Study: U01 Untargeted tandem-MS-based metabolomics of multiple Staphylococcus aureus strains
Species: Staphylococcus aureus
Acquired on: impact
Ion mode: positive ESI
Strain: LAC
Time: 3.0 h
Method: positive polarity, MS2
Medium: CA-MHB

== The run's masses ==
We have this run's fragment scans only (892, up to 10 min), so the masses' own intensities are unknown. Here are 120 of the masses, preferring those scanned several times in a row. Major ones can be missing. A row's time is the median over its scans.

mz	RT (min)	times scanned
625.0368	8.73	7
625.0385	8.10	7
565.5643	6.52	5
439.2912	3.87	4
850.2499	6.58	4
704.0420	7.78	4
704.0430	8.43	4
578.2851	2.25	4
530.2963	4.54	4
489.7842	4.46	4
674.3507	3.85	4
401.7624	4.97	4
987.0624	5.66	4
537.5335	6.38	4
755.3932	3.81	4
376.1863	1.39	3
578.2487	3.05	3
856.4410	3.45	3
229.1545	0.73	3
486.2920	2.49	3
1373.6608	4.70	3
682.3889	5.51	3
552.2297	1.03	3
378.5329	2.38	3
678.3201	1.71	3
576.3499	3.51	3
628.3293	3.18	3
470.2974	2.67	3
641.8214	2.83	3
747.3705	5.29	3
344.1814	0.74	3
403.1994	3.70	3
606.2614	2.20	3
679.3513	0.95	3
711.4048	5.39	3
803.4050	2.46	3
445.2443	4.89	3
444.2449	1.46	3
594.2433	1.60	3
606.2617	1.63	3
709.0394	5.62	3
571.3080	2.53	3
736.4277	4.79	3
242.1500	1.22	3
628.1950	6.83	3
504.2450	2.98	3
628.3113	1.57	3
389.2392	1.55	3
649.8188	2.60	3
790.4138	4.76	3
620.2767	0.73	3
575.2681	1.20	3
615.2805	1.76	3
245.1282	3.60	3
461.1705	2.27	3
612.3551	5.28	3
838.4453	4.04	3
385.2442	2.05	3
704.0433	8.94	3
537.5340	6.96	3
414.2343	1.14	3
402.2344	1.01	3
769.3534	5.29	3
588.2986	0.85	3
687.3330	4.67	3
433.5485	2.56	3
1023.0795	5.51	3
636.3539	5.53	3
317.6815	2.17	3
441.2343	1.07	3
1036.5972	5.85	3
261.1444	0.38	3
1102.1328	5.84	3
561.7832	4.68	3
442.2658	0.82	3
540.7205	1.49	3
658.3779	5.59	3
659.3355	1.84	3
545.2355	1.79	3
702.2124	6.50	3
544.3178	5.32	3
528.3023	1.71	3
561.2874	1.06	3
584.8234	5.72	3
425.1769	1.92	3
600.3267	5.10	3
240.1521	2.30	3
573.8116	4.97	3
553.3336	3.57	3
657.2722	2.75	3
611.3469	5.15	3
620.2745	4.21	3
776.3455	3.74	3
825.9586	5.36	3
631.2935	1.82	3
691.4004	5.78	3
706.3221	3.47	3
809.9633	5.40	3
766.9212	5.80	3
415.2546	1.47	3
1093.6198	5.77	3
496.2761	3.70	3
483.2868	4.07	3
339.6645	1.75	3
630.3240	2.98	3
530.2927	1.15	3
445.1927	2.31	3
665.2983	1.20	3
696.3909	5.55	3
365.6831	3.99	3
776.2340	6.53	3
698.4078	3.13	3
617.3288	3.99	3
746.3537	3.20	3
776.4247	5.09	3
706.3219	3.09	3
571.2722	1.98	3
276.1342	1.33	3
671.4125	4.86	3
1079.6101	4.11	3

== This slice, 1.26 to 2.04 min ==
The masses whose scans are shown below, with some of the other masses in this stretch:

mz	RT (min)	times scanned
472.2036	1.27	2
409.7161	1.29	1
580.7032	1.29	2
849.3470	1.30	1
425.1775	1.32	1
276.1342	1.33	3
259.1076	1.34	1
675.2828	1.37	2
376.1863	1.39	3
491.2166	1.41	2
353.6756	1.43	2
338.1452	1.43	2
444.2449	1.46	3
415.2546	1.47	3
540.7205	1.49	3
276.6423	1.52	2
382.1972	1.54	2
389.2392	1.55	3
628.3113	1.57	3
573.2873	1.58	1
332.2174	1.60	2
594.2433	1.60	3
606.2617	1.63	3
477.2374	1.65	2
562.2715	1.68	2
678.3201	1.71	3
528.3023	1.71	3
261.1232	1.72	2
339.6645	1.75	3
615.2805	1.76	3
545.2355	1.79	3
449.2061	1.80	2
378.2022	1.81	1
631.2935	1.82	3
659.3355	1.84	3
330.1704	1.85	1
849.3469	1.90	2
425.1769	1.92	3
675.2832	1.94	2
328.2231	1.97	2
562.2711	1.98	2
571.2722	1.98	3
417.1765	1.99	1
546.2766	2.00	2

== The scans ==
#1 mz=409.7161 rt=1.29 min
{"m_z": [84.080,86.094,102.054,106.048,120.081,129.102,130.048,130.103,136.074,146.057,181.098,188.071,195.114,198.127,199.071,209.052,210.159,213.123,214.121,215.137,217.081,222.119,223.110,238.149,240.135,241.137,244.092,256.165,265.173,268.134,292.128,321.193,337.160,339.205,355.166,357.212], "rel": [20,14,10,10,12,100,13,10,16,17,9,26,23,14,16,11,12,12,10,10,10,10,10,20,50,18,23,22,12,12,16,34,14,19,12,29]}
Fragments with one fitting formula: 120.081 C8H10N+, 106.048 C3H8NO3+, 102.054 C4H8NO2+, 84.080 C5H10N+. Possible markers: 84.080 (lysine or pipecolate immonium).

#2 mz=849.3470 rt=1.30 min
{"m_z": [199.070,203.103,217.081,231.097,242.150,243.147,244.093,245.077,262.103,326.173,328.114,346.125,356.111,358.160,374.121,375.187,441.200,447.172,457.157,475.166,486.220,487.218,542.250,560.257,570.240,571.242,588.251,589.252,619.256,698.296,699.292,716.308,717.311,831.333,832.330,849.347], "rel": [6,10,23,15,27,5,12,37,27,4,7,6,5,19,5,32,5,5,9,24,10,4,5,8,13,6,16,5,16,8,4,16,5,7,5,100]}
Best ion formula, uncertain: C33H53N8O18+.
Peaks:
m/z 199.070 C8H11N2O4+
m/z 242.150 C11H20N3O3+
m/z 243.147 C15H19N2O+
m/z 831.333 C33H51N8O17+ loss of H2O
m/z 849.347 precursor

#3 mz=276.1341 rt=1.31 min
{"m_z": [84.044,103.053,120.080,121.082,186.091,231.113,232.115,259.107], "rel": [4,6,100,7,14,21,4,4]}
[M+H]+ of C14H17N3O3; a weak lead is Cyclo(S-Phe-S-Gln), NC(=O)CCC1NC(=O)C(Cc2ccccc2)NC1=O or something close to it.
Peaks:
m/z 84.044 C4H6NO+
m/z 103.053 C8H7+
m/z 120.080 C8H10N+
m/z 186.091 C12H12NO+ loss of C2H6N2O2
m/z 231.113 C13H15N2O2+ loss of CH3NO

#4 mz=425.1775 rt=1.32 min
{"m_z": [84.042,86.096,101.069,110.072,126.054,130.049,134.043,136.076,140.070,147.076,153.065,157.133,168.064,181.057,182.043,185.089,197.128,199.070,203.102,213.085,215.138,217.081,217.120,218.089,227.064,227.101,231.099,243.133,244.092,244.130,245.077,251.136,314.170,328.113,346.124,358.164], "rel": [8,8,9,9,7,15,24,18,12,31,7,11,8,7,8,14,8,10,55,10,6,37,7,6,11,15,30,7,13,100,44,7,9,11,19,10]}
Fragments with one fitting formula: 130.049 C5H8NO3+, 101.069 C4H9N2O+, 86.096 C5H12N+.

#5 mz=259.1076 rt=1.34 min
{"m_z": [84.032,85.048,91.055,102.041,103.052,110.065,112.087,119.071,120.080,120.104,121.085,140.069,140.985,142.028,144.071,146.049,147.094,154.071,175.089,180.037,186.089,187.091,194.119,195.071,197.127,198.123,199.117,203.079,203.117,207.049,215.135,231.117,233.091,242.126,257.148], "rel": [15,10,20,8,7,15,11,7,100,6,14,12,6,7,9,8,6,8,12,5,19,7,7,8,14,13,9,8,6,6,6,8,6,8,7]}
Appears at about the same time as scan 3, and the two masses fit one molecule, C14H17N3O3, as [M+H]+ there and [M+H-NH3]+ here. The ion is then C14H15N2O3+.
Peaks:
m/z 120.080 C8H10N+
m/z 140.069 C7H10NO2+
m/z 203.079 C11H11N2O2+ loss of C3H4O
m/z 203.117 C12H15N2O+ loss of C2O2
m/z 233.091 C12H13N2O3+ loss of C2H2

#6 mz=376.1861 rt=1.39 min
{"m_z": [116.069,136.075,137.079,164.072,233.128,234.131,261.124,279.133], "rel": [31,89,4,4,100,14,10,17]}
[M+H]+ of C19H25N3O5; a weak lead is Pro-Tyr-Pro, O=C(NC(Cc1ccc(O)cc1)C(=O)N1CCCC1C(=O)O)C1CCCN1 or something close to it.
Peaks:
m/z 116.069 C5H10NO2+
m/z 136.075 C8H10NO+
m/z 233.128 C13H17N2O2+
m/z 279.133 C14H19N2O4+ loss of C5H7NO

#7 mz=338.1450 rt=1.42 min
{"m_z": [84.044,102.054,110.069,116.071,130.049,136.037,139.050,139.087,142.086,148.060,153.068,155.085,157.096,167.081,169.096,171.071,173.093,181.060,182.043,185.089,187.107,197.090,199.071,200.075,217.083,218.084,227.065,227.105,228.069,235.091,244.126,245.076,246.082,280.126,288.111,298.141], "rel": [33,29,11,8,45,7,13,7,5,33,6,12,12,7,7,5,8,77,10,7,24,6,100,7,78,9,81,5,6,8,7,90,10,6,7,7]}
Fragments with one fitting formula: 155.085 C12H11+, 130.049 C5H8NO3+, 116.071 C5H10NO2+, 102.054 C4H8NO2+, 84.044 C4H6NO+. Possible markers: 84.044 (glutamate or glutamine fragment).

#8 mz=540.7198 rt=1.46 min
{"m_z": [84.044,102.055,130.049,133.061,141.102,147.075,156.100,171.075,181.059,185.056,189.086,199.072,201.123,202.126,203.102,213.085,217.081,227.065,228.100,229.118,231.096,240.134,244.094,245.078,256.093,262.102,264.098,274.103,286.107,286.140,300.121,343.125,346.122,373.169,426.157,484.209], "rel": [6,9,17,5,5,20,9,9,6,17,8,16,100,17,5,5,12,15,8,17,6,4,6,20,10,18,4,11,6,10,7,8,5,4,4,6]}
Fragments with one fitting formula: 147.075 C5H11N2O3+, 130.049 C5H8NO3+, 102.055 C4H8NO2+, 84.044 C4H6NO+.

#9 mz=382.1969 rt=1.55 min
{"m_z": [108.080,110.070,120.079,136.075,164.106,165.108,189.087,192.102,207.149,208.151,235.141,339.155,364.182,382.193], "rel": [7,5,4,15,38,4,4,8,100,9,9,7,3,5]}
Best ion formula, uncertain: C18H28N3O6+.
Peaks:
m/z 108.080 C7H10N+
m/z 110.070 C5H8N3+
m/z 136.075 C8H10NO+
m/z 164.106 C10H14NO+
m/z 192.102 C11H14NO2+
m/z 207.149 C12H19N2O+
m/z 235.141 C13H19N2O2+
m/z 339.155 C16H23N2O6+ loss of C2H5N
m/z 382.193 precursor

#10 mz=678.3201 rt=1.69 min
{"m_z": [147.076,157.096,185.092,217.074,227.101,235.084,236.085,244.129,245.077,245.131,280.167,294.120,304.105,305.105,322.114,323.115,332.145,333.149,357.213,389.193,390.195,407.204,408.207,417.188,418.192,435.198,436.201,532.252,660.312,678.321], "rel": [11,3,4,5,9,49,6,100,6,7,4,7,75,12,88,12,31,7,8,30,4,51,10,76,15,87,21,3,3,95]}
Best ion formula, uncertain: C29H44N9O10+.
Peaks:
m/z 147.076 C5H11N2O3+
m/z 185.092 C8H13N2O3+
m/z 217.074 C15H9N2+
m/z 678.321 precursor

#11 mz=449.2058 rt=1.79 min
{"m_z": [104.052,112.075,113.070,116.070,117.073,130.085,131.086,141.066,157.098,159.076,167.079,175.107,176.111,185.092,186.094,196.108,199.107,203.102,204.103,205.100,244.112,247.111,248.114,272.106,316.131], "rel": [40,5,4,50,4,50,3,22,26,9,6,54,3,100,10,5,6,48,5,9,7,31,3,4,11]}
[M+H]+ of C18H32N4O7S; a weak lead is CSCCC(NC(=O)C(NC(=O)C(N)C(C)O)C(C)O)C(=O)N1CCCC1C(=O)O or something close to it. Class: Carboxylic acids and derivatives.
Peaks:
m/z 104.052 C4H10NS+
m/z 112.075 C6H10NO+
m/z 116.070 C5H10NO2+
m/z 130.085 C6H12NO2+
m/z 141.066 C6H9N2O2+
m/z 157.098 C7H13N2O2+
m/z 159.076 C6H11N2O3+
m/z 175.107 C7H15N2O3+
m/z 185.092 C8H13N2O3+
m/z 196.108 C9H14N3O2+
m/z 199.107 C9H15N2O3+
m/z 203.102 C8H15N2O4+
m/z 247.111 C10H19N2O3S+
m/z 316.131 C13H22N3O4S+

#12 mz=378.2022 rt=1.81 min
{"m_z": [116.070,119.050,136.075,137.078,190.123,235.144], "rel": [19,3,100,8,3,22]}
[M+H]+ of C19H27N3O5; probably Tyr-Val-Pro, CC(C)C(NC(=O)C(N)Cc1ccc(O)cc1)C(=O)N1CCCC1C(=O)O or a near isomer.
Peaks:
m/z 116.070 C5H10NO2+
m/z 136.075 C8H10NO+
m/z 235.144 C13H19N2O2+

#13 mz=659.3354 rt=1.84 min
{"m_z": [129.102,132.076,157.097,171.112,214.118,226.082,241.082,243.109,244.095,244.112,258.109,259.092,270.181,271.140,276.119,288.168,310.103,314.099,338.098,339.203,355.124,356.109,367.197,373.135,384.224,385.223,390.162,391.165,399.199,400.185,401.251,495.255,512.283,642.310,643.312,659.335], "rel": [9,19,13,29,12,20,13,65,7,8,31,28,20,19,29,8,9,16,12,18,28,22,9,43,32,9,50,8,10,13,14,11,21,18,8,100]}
Likely formula C27H46N8O11 ([M+H]+, ion C27H47N8O11+).
Chance of each structure for C27H46N8O11 [M+H]+:
CCC(C)C(N)C(=O)NCC(=O)NC(C(=O)NC(CC(N)=O)C(=O)NC(CCC(N)=O)C(=O)NC(CCC(=O)O)C(=O)O)C(C)C (in silico), p=0.16
other, p=0.84
Peaks:
m/z 129.102 C6H13N2O+
m/z 132.076 C4H10N3O2+
m/z 157.097 C7H13N2O2+
m/z 171.112 C8H15N2O2+
m/z 214.118 C9H16N3O3+
m/z 288.168 C16H22N3O2+
m/z 373.135 C14H21N4O8+
m/z 642.310 C27H44N7O11+ loss of NH3
m/z 659.335 precursor

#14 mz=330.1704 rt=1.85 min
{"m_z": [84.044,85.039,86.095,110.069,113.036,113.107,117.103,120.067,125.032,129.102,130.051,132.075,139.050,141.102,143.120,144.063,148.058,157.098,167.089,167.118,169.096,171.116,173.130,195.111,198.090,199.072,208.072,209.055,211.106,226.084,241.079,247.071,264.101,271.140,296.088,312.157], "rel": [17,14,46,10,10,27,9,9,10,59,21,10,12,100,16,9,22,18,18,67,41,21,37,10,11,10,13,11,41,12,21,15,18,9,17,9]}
Fragments with one fitting formula: 171.116 C13H15+, 113.107 C6H13N2+, 86.095 C5H12N+, 85.039 C3H5N2O+, 84.044 C4H6NO+. Possible markers: 86.095 (leucine or isoleucine immonium), 84.044 (glutamate or glutamine fragment).

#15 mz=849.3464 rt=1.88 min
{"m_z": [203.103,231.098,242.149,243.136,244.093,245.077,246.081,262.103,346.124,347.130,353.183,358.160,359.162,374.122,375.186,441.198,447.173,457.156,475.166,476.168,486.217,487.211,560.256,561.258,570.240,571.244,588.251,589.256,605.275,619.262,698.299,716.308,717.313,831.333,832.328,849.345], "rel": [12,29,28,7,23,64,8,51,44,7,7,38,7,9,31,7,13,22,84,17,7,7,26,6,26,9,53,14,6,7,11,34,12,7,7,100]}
Best ion formula, uncertain: C33H53N8O18+.
Peaks:
m/z 242.149 C11H20N3O3+
m/z 831.333 C33H51N8O17+ loss of H2O
m/z 849.345 precursor

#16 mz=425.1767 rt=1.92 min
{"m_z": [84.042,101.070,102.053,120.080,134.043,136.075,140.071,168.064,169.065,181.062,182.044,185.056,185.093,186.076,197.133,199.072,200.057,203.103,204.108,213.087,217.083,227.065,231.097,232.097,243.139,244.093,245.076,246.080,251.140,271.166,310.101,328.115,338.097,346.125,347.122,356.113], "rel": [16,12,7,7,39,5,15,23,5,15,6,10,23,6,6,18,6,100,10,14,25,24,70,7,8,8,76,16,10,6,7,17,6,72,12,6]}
Mass differences fit C12H20O10 to 101.070. Fragments with one fitting formula: 140.071 C7H10NO2+, 120.080 C8H10N+, 101.070 C4H9N2O+.

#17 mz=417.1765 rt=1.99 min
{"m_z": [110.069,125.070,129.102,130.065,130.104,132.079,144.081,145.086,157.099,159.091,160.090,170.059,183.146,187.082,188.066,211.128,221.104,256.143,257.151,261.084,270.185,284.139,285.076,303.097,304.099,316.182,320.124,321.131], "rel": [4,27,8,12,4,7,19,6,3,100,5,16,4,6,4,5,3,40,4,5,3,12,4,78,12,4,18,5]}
[M+H]+ of C20H24N4O6; probably O=C(O)CC(NC(=O)C(Cc1c[nH]c2ccccc12)NC(=O)C1CCCN1)C(=O)O or a near isomer.
Peaks:
m/z 125.070 C6H9N2O+
m/z 129.102 C6H13N2O+
m/z 130.065 C9H8N+
m/z 132.079 C9H10N+
m/z 144.081 C10H10N+
m/z 159.091 C10H11N2+
m/z 170.059 C11H8NO+
m/z 187.082 C6H11N4O3+
m/z 256.143 C15H18N3O+
m/z 284.139 C16H18N3O2+
m/z 303.097 C15H15N2O5+
m/z 320.124 C15H18N3O5+ loss of C5H7NO

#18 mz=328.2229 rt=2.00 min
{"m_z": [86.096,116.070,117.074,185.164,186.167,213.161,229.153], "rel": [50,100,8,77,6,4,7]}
Likely formula C16H29N3O4 ([M+H]+, ion C16H30N3O4+). Class: Carboxylic acids and derivatives.
Chance of each structure for C16H29N3O4 [M+H]+:
Ile-Val-Pro, CCC(C)C(N)C(=O)NC(C(=O)N1CCCC1C(=O)O)C(C)C, p=0.10
Val-Ile-Pro, CCC(C)C(NC(=O)C(N)C(C)C)C(=O)N1CCCC1C(=O)O, p=0.08
Leu-Val-Pro, CC(C)CC(N)C(=O)NC(C(=O)N1CCCC1C(=O)O)C(C)C, p=0.06
Val-Leu-Pro, CC(C)CC(NC(=O)C(N)C(C)C)C(=O)N1CCCC1C(=O)O, p=0.04
other, p=0.72
Peaks:
m/z 86.096 C5H12N+
m/z 116.070 C5H10NO2+
m/z 185.164 C10H21N2O+
m/z 229.153 C11H21N2O3+ loss of C5H9NO

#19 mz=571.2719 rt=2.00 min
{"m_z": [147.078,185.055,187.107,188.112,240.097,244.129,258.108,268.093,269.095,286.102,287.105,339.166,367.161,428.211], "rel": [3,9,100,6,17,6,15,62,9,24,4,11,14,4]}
Likely formula C24H38N6O10 ([M+H]+, ion C24H39N6O10+).
Peaks:
m/z 187.107 C8H15N2O3+
m/z 240.097 C10H14N3O4+
m/z 244.129 C10H18N3O4+
m/z 258.108 C10H16N3O5+
m/z 286.102 C11H16N3O6+
m/z 339.166 C15H23N4O5+

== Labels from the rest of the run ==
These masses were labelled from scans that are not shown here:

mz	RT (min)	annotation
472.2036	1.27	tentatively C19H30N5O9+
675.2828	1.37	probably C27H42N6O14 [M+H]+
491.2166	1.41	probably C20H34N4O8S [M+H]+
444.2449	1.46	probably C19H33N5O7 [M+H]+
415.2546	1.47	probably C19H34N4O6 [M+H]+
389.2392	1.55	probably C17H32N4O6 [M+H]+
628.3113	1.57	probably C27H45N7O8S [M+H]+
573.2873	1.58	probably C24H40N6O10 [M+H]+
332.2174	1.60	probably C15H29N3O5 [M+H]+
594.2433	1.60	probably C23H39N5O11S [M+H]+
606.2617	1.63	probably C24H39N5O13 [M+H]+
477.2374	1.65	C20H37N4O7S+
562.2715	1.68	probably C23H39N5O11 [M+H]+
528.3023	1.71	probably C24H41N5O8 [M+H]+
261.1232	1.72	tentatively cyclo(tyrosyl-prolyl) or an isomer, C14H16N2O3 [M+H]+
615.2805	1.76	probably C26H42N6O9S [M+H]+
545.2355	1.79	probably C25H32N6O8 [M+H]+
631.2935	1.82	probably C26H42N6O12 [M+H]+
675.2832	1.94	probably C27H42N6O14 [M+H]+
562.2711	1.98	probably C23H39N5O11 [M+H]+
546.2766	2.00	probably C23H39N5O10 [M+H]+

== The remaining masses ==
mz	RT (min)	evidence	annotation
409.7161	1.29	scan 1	unknown
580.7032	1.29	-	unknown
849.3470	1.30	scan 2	tentatively C33H53N8O18+
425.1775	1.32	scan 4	unknown
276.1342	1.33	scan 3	tentatively Cyclo(S-Phe-S-Gln) or an isomer, C14H17N3O3 [M+H]+
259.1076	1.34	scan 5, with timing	probably [M+H-NH3]+ of the molecule that gives 276.1342 (tentatively Cyclo(S-Phe-S-Gln) or an isomer)
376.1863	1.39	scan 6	tentatively Pro-Tyr-Pro or an isomer, C19H25N3O5 [M+H]+
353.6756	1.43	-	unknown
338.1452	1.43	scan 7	unknown
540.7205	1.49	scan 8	unknown
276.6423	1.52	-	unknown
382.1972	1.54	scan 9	tentatively C18H28N3O6+
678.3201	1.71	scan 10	tentatively C29H44N9O10+
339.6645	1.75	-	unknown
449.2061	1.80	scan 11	tentatively CSCCC(NC(=O)C(NC(=O)C(N)C(C)O)C(C)O)C(=O)N1CCCC1C(=O)O or an isomer, C18H32N4O7S [M+H]+
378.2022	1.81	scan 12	likely Tyr-Val-Pro or an isomer, C19H27N3O5 [M+H]+
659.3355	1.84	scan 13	probably C27H46N8O11 [M+H]+
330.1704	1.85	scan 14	unknown
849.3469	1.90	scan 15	tentatively C33H53N8O18+
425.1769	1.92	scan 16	unknown
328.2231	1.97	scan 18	probably C16H29N3O4 [M+H]+
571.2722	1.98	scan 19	probably C24H38N6O10 [M+H]+
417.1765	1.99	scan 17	likely O=C(O)CC(NC(=O)C(Cc1c[nH]c2ccccc12)NC(=O)C1CCCN1)C(=O)O or an isomer, C20H24N4O6 [M+H]+

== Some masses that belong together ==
- At 1.33 min, 2 masses probably come from one molecule, tentatively Cyclo(S-Phe-S-Gln) or an isomer (C14H17N3O3): 276.1342 [M+H]+ and 259.1076 [M+H-NH3]+.